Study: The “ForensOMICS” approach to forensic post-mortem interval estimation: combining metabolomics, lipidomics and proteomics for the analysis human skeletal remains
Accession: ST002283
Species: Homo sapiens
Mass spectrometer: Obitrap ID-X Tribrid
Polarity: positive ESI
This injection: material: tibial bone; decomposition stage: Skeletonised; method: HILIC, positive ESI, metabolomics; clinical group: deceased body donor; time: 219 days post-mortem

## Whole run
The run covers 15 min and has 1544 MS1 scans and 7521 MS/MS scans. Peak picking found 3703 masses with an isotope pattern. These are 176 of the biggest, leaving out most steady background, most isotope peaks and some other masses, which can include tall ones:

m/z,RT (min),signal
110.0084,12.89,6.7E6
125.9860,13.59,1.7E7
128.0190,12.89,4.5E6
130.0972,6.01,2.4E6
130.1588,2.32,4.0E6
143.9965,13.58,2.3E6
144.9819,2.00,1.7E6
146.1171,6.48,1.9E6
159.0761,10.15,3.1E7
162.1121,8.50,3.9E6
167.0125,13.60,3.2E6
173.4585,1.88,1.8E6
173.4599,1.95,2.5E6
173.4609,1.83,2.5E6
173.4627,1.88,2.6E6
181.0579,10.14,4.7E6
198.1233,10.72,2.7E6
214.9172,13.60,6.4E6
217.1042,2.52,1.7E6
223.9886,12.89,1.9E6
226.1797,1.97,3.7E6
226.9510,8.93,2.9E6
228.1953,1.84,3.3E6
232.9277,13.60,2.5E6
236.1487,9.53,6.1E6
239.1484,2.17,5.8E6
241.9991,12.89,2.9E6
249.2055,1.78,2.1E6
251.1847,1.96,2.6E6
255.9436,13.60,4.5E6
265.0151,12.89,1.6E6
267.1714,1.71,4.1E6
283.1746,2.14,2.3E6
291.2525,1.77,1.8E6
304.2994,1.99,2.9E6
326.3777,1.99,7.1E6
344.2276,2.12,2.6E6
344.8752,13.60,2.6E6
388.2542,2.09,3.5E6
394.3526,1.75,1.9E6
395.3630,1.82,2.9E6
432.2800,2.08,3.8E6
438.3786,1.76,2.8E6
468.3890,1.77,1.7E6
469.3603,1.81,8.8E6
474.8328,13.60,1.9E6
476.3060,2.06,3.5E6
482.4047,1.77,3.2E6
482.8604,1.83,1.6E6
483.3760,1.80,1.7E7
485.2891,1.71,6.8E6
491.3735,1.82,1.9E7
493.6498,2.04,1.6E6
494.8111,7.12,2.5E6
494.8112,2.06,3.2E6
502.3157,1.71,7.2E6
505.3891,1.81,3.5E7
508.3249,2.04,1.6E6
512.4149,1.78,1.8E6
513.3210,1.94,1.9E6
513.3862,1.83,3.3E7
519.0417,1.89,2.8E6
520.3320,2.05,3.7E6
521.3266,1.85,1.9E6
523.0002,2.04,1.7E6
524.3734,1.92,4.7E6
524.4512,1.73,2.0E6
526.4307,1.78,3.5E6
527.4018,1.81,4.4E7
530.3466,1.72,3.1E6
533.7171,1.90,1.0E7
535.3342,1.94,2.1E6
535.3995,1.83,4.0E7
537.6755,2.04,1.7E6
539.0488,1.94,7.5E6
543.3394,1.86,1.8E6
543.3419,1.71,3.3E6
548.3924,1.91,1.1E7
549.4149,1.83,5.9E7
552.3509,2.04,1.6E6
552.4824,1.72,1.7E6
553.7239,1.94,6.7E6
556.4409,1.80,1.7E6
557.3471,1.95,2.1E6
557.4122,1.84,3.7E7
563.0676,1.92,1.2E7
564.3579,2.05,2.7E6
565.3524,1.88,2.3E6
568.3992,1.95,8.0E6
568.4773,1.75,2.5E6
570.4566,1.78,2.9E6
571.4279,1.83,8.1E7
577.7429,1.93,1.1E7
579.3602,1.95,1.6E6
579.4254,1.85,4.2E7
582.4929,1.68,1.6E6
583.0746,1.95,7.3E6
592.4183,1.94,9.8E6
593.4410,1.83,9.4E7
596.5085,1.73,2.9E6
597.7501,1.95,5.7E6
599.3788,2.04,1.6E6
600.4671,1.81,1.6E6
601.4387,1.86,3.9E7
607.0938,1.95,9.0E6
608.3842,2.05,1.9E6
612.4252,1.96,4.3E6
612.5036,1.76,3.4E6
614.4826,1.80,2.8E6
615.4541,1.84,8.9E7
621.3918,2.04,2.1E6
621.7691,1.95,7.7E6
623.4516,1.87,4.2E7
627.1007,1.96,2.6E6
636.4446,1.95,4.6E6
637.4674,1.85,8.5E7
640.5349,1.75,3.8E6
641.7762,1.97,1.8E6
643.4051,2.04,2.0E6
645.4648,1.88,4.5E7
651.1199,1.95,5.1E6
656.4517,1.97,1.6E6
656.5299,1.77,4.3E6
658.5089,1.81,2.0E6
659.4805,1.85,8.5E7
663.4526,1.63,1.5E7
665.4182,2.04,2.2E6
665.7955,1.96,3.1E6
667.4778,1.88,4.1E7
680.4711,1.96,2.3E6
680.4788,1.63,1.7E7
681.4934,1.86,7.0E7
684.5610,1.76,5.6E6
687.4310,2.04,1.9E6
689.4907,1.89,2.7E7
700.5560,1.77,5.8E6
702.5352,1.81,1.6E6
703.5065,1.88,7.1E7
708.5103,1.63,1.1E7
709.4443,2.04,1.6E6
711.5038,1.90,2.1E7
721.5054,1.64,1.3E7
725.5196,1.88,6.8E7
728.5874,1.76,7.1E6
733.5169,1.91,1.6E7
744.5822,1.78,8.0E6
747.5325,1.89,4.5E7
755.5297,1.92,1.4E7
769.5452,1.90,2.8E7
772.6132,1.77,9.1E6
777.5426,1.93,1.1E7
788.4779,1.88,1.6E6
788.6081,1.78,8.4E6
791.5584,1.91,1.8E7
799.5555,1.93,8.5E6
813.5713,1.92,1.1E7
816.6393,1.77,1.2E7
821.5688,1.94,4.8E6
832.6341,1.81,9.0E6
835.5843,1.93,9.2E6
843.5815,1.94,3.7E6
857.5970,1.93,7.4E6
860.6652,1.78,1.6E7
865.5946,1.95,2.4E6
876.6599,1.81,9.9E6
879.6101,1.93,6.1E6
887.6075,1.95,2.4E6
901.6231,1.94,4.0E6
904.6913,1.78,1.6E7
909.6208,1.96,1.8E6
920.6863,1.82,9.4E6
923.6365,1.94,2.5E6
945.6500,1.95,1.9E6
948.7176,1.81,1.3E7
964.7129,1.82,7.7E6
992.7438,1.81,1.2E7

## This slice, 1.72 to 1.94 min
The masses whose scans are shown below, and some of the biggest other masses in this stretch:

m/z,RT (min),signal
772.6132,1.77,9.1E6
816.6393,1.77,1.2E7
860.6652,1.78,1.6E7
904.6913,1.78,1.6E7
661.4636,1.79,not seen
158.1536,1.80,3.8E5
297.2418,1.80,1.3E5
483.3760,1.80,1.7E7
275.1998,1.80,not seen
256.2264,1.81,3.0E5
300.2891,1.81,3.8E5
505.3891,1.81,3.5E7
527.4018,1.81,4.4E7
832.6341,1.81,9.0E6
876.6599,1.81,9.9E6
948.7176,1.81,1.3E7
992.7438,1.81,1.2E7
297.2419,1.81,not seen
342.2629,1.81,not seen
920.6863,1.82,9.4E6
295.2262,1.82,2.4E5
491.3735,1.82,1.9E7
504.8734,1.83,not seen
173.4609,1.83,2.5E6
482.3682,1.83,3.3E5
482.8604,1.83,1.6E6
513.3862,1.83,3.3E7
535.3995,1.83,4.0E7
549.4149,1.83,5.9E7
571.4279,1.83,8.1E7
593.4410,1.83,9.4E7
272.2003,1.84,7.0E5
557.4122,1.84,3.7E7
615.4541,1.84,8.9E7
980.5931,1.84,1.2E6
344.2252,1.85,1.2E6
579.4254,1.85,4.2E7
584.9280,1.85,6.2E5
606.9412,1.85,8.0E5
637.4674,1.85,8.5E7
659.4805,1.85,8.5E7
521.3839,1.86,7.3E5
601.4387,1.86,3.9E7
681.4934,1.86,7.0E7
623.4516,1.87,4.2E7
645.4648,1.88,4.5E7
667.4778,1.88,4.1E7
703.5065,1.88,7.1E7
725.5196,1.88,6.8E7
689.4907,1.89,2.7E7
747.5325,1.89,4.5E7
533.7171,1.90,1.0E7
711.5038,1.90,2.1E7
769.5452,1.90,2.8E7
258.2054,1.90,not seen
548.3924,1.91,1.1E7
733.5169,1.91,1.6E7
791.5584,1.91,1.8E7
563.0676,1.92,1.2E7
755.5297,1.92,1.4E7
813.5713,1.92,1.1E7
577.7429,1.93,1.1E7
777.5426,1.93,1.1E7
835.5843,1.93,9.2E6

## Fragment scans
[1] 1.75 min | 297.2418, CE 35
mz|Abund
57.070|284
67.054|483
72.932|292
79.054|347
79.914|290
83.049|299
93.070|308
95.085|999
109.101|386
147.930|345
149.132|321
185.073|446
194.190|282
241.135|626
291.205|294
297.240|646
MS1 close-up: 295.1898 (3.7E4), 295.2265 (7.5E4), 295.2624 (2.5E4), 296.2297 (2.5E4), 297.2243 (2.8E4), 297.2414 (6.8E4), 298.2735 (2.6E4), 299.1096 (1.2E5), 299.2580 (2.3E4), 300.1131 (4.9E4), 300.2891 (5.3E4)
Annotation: Ion formula C18H33O3+; adduct and structure open.
Peak formulas, by exact mass: 297.240 C18H33O3+ precursor; 149.132 C11H17+; 109.101 C8H13+; 95.085 C7H11+; 93.070 C7H9+; 83.049 C5H7O+; 79.054 C6H7+; 67.054 C5H7+; 57.070 C4H9+

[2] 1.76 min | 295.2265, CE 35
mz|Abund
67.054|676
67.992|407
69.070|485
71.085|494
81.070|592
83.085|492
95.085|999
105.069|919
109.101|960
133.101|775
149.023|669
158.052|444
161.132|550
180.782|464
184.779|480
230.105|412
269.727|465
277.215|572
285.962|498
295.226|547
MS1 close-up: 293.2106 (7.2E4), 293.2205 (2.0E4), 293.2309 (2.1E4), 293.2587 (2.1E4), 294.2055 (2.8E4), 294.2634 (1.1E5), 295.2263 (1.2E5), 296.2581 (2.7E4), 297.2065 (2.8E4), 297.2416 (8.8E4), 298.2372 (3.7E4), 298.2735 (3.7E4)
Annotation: Ion formula C18H31O3+; adduct and structure open.
Peak formulas, by exact mass: 295.226 C18H31O3+ precursor; 277.215 C18H29O2+ (H2O lost); 161.132 C12H17+; 133.101 C10H13+; 109.101 C8H13+; 105.069 C8H9+; 95.085 C7H11+; 83.085 C6H11+; 81.070 C6H9+; 71.085 C5H11+; 69.070 C5H9+; 67.054 C5H7+

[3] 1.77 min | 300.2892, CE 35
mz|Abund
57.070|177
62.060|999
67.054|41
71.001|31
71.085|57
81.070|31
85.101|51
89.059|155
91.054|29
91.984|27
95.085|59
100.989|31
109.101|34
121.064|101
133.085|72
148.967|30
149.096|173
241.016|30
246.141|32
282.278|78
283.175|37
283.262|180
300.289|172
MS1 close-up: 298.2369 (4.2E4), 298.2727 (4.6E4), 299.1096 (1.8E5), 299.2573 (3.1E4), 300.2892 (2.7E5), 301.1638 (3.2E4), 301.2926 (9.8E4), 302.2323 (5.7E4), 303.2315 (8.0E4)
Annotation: C18H37NO2, seen as [M+H]+. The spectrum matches Palmitoylethanolamide, CCCCCCCCCCCCCCCC(=O)NCCO (MSI level 2). In shorthand, NAE 16:0. Branching and double-bond position are not determined by this spectrum. Compound class: Organic acids and derivatives / Carboximidic acids and derivatives.
Peak formulas, by exact mass: 300.289 C18H38NO2+ precursor; 283.262 C18H35O2+ (NH3 lost); 282.278 C18H36NO+ (H2O lost); 109.101 C8H13+; 95.085 C7H11+; 85.101 C6H13+; 81.070 C6H9+; 71.085 C5H11+; 67.054 C5H7+; 62.060 C2H8NO+; 57.070 C4H9+

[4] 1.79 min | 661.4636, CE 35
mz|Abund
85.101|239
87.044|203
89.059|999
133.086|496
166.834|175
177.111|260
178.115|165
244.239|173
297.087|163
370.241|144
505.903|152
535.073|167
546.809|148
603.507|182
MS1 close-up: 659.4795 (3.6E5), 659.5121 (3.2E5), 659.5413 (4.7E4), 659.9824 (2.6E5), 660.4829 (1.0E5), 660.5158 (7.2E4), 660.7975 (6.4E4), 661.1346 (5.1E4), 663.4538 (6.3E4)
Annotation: Ion formula probably C37H66NaO8+. This ion alone may not settle the call.
Peak formulas, by exact mass: 87.044 C4H7O2+; 85.101 C6H13+

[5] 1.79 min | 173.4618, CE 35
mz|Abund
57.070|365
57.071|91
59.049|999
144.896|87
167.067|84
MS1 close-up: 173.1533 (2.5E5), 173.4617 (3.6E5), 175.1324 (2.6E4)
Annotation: No annotation.

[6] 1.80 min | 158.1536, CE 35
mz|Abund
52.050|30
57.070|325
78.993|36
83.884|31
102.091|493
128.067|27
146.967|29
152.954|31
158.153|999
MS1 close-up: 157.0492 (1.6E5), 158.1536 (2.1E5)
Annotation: Likely formula C9H19NO ([M+H]+, ion C9H20NO+).
Peak formulas, by exact mass: 158.153 C9H20NO+ precursor; 102.091 C5H12NO+ (C4H8 lost); 57.070 C4H9+

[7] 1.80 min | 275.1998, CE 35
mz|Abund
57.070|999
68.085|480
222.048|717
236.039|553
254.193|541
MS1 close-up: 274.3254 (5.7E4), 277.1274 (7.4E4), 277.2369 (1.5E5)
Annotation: Ion formula probably C18H27O2+. Some main peaks are unassigned, so the spectrum may be mixed.

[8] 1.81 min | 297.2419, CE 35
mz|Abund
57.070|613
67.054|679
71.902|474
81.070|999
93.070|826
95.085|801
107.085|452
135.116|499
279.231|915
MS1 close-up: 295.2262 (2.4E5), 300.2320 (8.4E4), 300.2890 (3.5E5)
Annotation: Ion formula C18H33O3+; adduct and structure open.
Peak formulas, by exact mass: 279.231 C18H31O2+ (H2O lost); 135.116 C10H15+; 107.085 C8H11+; 95.085 C7H11+; 93.070 C7H9+; 81.070 C6H9+; 67.054 C5H7+; 57.070 C4H9+

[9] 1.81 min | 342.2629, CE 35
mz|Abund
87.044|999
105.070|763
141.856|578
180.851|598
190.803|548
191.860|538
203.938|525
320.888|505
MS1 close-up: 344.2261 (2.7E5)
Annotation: Ion formula probably C19H36NO4+. Some main peaks are unassigned, so the spectrum may be mixed.

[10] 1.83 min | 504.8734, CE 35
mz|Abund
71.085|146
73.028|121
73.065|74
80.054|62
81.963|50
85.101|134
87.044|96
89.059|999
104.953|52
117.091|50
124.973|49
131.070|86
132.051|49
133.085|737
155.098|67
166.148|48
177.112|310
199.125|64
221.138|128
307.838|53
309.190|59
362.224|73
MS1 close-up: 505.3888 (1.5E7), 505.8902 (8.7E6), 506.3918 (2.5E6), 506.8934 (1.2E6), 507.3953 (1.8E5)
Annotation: Not annotated.

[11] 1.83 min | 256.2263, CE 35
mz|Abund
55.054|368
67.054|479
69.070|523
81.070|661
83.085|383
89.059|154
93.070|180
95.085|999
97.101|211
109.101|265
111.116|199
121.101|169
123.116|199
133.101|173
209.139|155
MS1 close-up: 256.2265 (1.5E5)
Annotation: Likely formula C15H26O2 ([M+NH4]+, ion C15H30NO2+).
Peak formulas, by exact mass: 133.101 C10H13+; 123.116 C9H15+; 121.101 C9H13+; 111.116 C8H15+; 109.101 C8H13+; 97.101 C7H13+; 95.085 C7H11+; 93.070 C7H9+; 83.085 C6H11+; 81.070 C6H9+; 69.070 C5H9+; 67.054 C5H7+; 55.054 C4H7+

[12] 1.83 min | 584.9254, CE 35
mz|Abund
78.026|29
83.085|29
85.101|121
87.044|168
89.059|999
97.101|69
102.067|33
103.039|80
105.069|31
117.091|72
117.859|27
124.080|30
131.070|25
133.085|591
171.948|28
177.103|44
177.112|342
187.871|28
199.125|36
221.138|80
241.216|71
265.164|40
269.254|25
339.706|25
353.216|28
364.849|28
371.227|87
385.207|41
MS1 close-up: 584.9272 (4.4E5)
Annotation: No confident match or formula.

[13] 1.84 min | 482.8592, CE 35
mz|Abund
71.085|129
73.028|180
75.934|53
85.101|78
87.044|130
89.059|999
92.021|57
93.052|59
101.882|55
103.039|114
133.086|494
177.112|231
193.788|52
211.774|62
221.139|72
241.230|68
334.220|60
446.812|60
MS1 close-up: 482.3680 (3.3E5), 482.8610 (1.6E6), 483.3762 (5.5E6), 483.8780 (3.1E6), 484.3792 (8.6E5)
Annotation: No annotation. The spectrum may be mixed.

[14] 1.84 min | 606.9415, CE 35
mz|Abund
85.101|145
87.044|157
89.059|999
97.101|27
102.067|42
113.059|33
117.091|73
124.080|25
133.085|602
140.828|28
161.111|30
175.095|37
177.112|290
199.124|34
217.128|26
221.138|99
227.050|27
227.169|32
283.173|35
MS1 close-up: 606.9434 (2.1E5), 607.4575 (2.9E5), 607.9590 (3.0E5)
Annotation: No annotation. The spectrum may be mixed.

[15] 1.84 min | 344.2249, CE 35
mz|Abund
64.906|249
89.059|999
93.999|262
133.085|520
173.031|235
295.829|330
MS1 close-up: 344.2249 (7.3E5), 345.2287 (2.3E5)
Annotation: Unassigned.

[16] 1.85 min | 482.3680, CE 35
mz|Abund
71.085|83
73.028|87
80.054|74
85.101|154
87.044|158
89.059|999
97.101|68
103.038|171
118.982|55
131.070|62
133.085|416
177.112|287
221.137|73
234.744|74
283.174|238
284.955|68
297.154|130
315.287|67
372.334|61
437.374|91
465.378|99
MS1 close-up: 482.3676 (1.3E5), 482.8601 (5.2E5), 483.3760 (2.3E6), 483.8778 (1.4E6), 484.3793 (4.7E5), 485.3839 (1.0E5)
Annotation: Not annotated. The spectrum may be mixed.

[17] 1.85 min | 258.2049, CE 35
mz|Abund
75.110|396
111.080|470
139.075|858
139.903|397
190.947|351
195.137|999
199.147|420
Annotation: Ion formula probably C14H28NO3+. A better scan would help confirm this.
Peak formulas, by exact mass: 195.137 C12H19O2+; 139.075 C8H11O2+; 111.080 C7H11O+

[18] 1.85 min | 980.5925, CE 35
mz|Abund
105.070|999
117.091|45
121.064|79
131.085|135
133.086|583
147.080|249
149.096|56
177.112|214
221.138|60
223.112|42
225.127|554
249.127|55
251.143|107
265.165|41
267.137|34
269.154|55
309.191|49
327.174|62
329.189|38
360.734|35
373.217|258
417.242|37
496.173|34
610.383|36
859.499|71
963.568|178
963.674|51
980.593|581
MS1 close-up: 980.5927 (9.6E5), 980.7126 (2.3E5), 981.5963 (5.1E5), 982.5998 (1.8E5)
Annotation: Unknown.

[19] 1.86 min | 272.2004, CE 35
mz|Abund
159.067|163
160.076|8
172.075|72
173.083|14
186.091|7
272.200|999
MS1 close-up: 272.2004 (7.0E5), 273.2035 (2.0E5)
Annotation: Neutral formula C18H25NO ([M+H]+); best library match 2-Nonylquinolin-4(1h)-One, SMILES C(CC)CCCCCCc1cc(=O)c2ccccc2[nH]1. Compound class: Organoheterocyclic compounds / Quinolines and derivatives.
Peak formulas, by exact mass: 272.200 C18H26NO+ precursor; 186.091 C12H12NO+ (C6H14 lost); 172.075 C11H10NO+; 160.076 C10H10NO+; 159.067 C10H9NO+•

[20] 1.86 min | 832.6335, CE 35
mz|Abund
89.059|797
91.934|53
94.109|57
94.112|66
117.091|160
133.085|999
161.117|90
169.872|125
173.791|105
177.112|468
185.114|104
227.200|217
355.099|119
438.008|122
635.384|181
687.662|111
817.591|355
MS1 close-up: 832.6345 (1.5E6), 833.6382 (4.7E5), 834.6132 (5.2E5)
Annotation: Ion formula probably C42H90NO14+.
Peak formulas, by exact mass: 227.200 C14H27O2+; 177.112 C8H17O4+; 161.117 C8H17O3+; 133.085 C6H13O3+; 117.091 C6H13O2+; 89.059 C4H9O2+
Chance of each structure for C42H86O14 [M+NH4]+: 17% CCCCCCCCCCCCCCCCOCCOCCOCCOCCOCCOCCOCCOCCOCCOCCOCCOCCOCCO; 83% none of these

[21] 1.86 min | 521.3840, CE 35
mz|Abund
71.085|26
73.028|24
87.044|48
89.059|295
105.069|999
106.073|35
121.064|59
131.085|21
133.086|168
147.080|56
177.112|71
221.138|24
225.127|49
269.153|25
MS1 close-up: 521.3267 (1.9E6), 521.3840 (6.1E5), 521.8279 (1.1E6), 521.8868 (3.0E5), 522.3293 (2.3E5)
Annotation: Likely multiply charged ion. This ion alone may not settle the call. The spectrum may be mixed.

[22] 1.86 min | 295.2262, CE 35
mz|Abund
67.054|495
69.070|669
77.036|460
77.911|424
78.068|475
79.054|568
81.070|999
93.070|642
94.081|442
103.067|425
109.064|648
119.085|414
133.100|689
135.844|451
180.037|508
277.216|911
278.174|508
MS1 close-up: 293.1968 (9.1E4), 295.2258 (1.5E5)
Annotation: Likely formula C18H30O3 ([M+H]+, ion C18H31O3+).
Peak formulas, by exact mass: 277.216 C18H29O2+ (H2O lost); 133.100 C10H13+; 119.085 C9H11+; 109.064 C7H9O+; 93.070 C7H9+; 81.070 C6H9+; 79.054 C6H7+; 69.070 C5H9+; 67.054 C5H7+
Chance of each structure for C18H30O3 [M+H]+: 35% OPC-8, CCC=CCC1C(=O)CCC1CCCCCCCC(=O)O; 65% none of these

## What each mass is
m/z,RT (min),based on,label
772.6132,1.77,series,"likely a PEG-type polymer or detergent, in a series 44.026 Da apart in neutral mass"
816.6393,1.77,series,"likely a PEG-type polymer or detergent, in a series 44.026 Da apart in neutral mass"
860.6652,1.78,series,"likely a PEG-type polymer or detergent, in a series 44.026 Da apart in neutral mass"
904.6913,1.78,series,"likely a PEG-type polymer or detergent, in a series 44.026 Da apart in neutral mass"
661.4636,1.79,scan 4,"tentatively C37H66NaO8+ (not in the survey scan, so doubtful)"
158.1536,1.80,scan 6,probably C9H19NO [M+H]+
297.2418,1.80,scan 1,C18H33O3+
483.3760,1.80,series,"likely a PEG-type polymer or detergent, in a series 44.026 Da apart in neutral mass"
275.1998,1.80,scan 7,"tentatively C18H27O2+ (the spectrum may be mixed) (not in the survey scan, so doubtful)"
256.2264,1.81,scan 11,probably C15H26O2 [M+NH4]+
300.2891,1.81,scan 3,"putatively Palmitoylethanolamide or an isomer, C18H37NO2 [M+H]+"
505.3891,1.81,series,"likely a PEG-type polymer or detergent, in a series 44.026 Da apart in neutral mass"
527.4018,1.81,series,"likely a PEG-type polymer or detergent, in a series 44.026 Da apart in neutral mass"
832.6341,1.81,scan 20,"tentatively C42H90NO14+, in a PEG-type series, so probably a contaminant"
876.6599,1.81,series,"likely a PEG-type polymer or detergent, in a series 44.026 Da apart in neutral mass"
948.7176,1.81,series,"likely a PEG-type polymer or detergent, in a series 44.026 Da apart in neutral mass"
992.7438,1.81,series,"likely a PEG-type polymer or detergent, in a series 44.026 Da apart in neutral mass"
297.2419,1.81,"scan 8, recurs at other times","C18H33O3+ (not in the survey scan, so doubtful) (perhaps background, or a peak's tail)"
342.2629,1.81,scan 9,"tentatively C19H36NO4+ (the spectrum may be mixed) (not in the survey scan, so doubtful)"
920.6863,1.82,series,"likely a PEG-type polymer or detergent, in a series 44.026 Da apart in neutral mass"
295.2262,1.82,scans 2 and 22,probably C18H30O3 [M+H]+
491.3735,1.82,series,"likely a PEG-type polymer or detergent, in a series 44.026 Da apart in neutral mass"
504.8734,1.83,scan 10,unassigned
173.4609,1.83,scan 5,unassigned
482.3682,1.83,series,"likely a PEG-type polymer or detergent, in a series 44.026 Da apart in neutral mass"
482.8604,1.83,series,"likely a PEG-type polymer or detergent, in a series 44.026 Da apart in neutral mass"
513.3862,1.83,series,"likely a PEG-type polymer or detergent, in a series 44.026 Da apart in neutral mass"
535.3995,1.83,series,"likely a PEG-type polymer or detergent, in a series 44.026 Da apart in neutral mass"
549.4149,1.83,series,"likely a PEG-type polymer or detergent, in a series 44.026 Da apart in neutral mass"
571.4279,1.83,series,"likely a PEG-type polymer or detergent, in a series 44.026 Da apart in neutral mass"
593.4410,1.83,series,"likely a PEG-type polymer or detergent, in a series 44.026 Da apart in neutral mass"
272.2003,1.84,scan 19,"putatively 2-Nonylquinolin-4(1h)-One, C18H25NO [M+H]+"
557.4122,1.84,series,"likely a PEG-type polymer or detergent, in a series 44.026 Da apart in neutral mass"
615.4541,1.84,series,"likely a PEG-type polymer or detergent, in a series 44.026 Da apart in neutral mass"
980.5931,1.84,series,"likely a PEG-type polymer or detergent, in a series 44.026 Da apart in neutral mass"
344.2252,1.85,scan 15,unassigned
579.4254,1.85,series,"likely a PEG-type polymer or detergent, in a series 44.026 Da apart in neutral mass"
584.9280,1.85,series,"likely a PEG-type polymer or detergent, in a series 44.026 Da apart in neutral mass"
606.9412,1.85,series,"likely a PEG-type polymer or detergent, in a series 44.026 Da apart in neutral mass"
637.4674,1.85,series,"likely a PEG-type polymer or detergent, in a series 44.026 Da apart in neutral mass"
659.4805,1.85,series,"likely a PEG-type polymer or detergent, in a series 44.026 Da apart in neutral mass"
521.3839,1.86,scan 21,"probably a multiply charged ion, in a PEG-type series, so probably a contaminant"
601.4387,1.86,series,"likely a PEG-type polymer or detergent, in a series 44.026 Da apart in neutral mass"
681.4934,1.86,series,"likely a PEG-type polymer or detergent, in a series 44.026 Da apart in neutral mass"
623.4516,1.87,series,"likely a PEG-type polymer or detergent, in a series 44.026 Da apart in neutral mass"
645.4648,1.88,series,"likely a PEG-type polymer or detergent, in a series 44.026 Da apart in neutral mass"
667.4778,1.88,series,"likely a PEG-type polymer or detergent, in a series 44.026 Da apart in neutral mass"
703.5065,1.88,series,"likely a PEG-type polymer or detergent, in a series 44.026 Da apart in neutral mass"
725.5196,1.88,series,"likely a PEG-type polymer or detergent, in a series 44.026 Da apart in neutral mass"
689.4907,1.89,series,"likely a PEG-type polymer or detergent, in a series 44.026 Da apart in neutral mass"
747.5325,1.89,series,"likely a PEG-type polymer or detergent, in a series 44.026 Da apart in neutral mass"
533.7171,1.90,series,"likely a PEG-type polymer or detergent, in a series 44.026 Da apart in neutral mass"
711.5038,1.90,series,"likely a PEG-type polymer or detergent, in a series 44.026 Da apart in neutral mass"
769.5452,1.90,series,"likely a PEG-type polymer or detergent, in a series 44.026 Da apart in neutral mass"
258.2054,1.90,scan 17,"tentatively C14H28NO3+ (not in the survey scan, so doubtful)"
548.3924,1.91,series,"likely a PEG-type polymer or detergent, in a series 44.026 Da apart in neutral mass"
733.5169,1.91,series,"likely a PEG-type polymer or detergent, in a series 44.026 Da apart in neutral mass"
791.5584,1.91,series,"likely a PEG-type polymer or detergent, in a series 44.026 Da apart in neutral mass"
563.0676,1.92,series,"likely a PEG-type polymer or detergent, in a series 44.026 Da apart in neutral mass"
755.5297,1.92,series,"likely a PEG-type polymer or detergent, in a series 44.026 Da apart in neutral mass"
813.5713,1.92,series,"likely a PEG-type polymer or detergent, in a series 44.026 Da apart in neutral mass"
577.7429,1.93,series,"likely a PEG-type polymer or detergent, in a series 44.026 Da apart in neutral mass"
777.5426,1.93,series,"likely a PEG-type polymer or detergent, in a series 44.026 Da apart in neutral mass"
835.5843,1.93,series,"likely a PEG-type polymer or detergent, in a series 44.026 Da apart in neutral mass"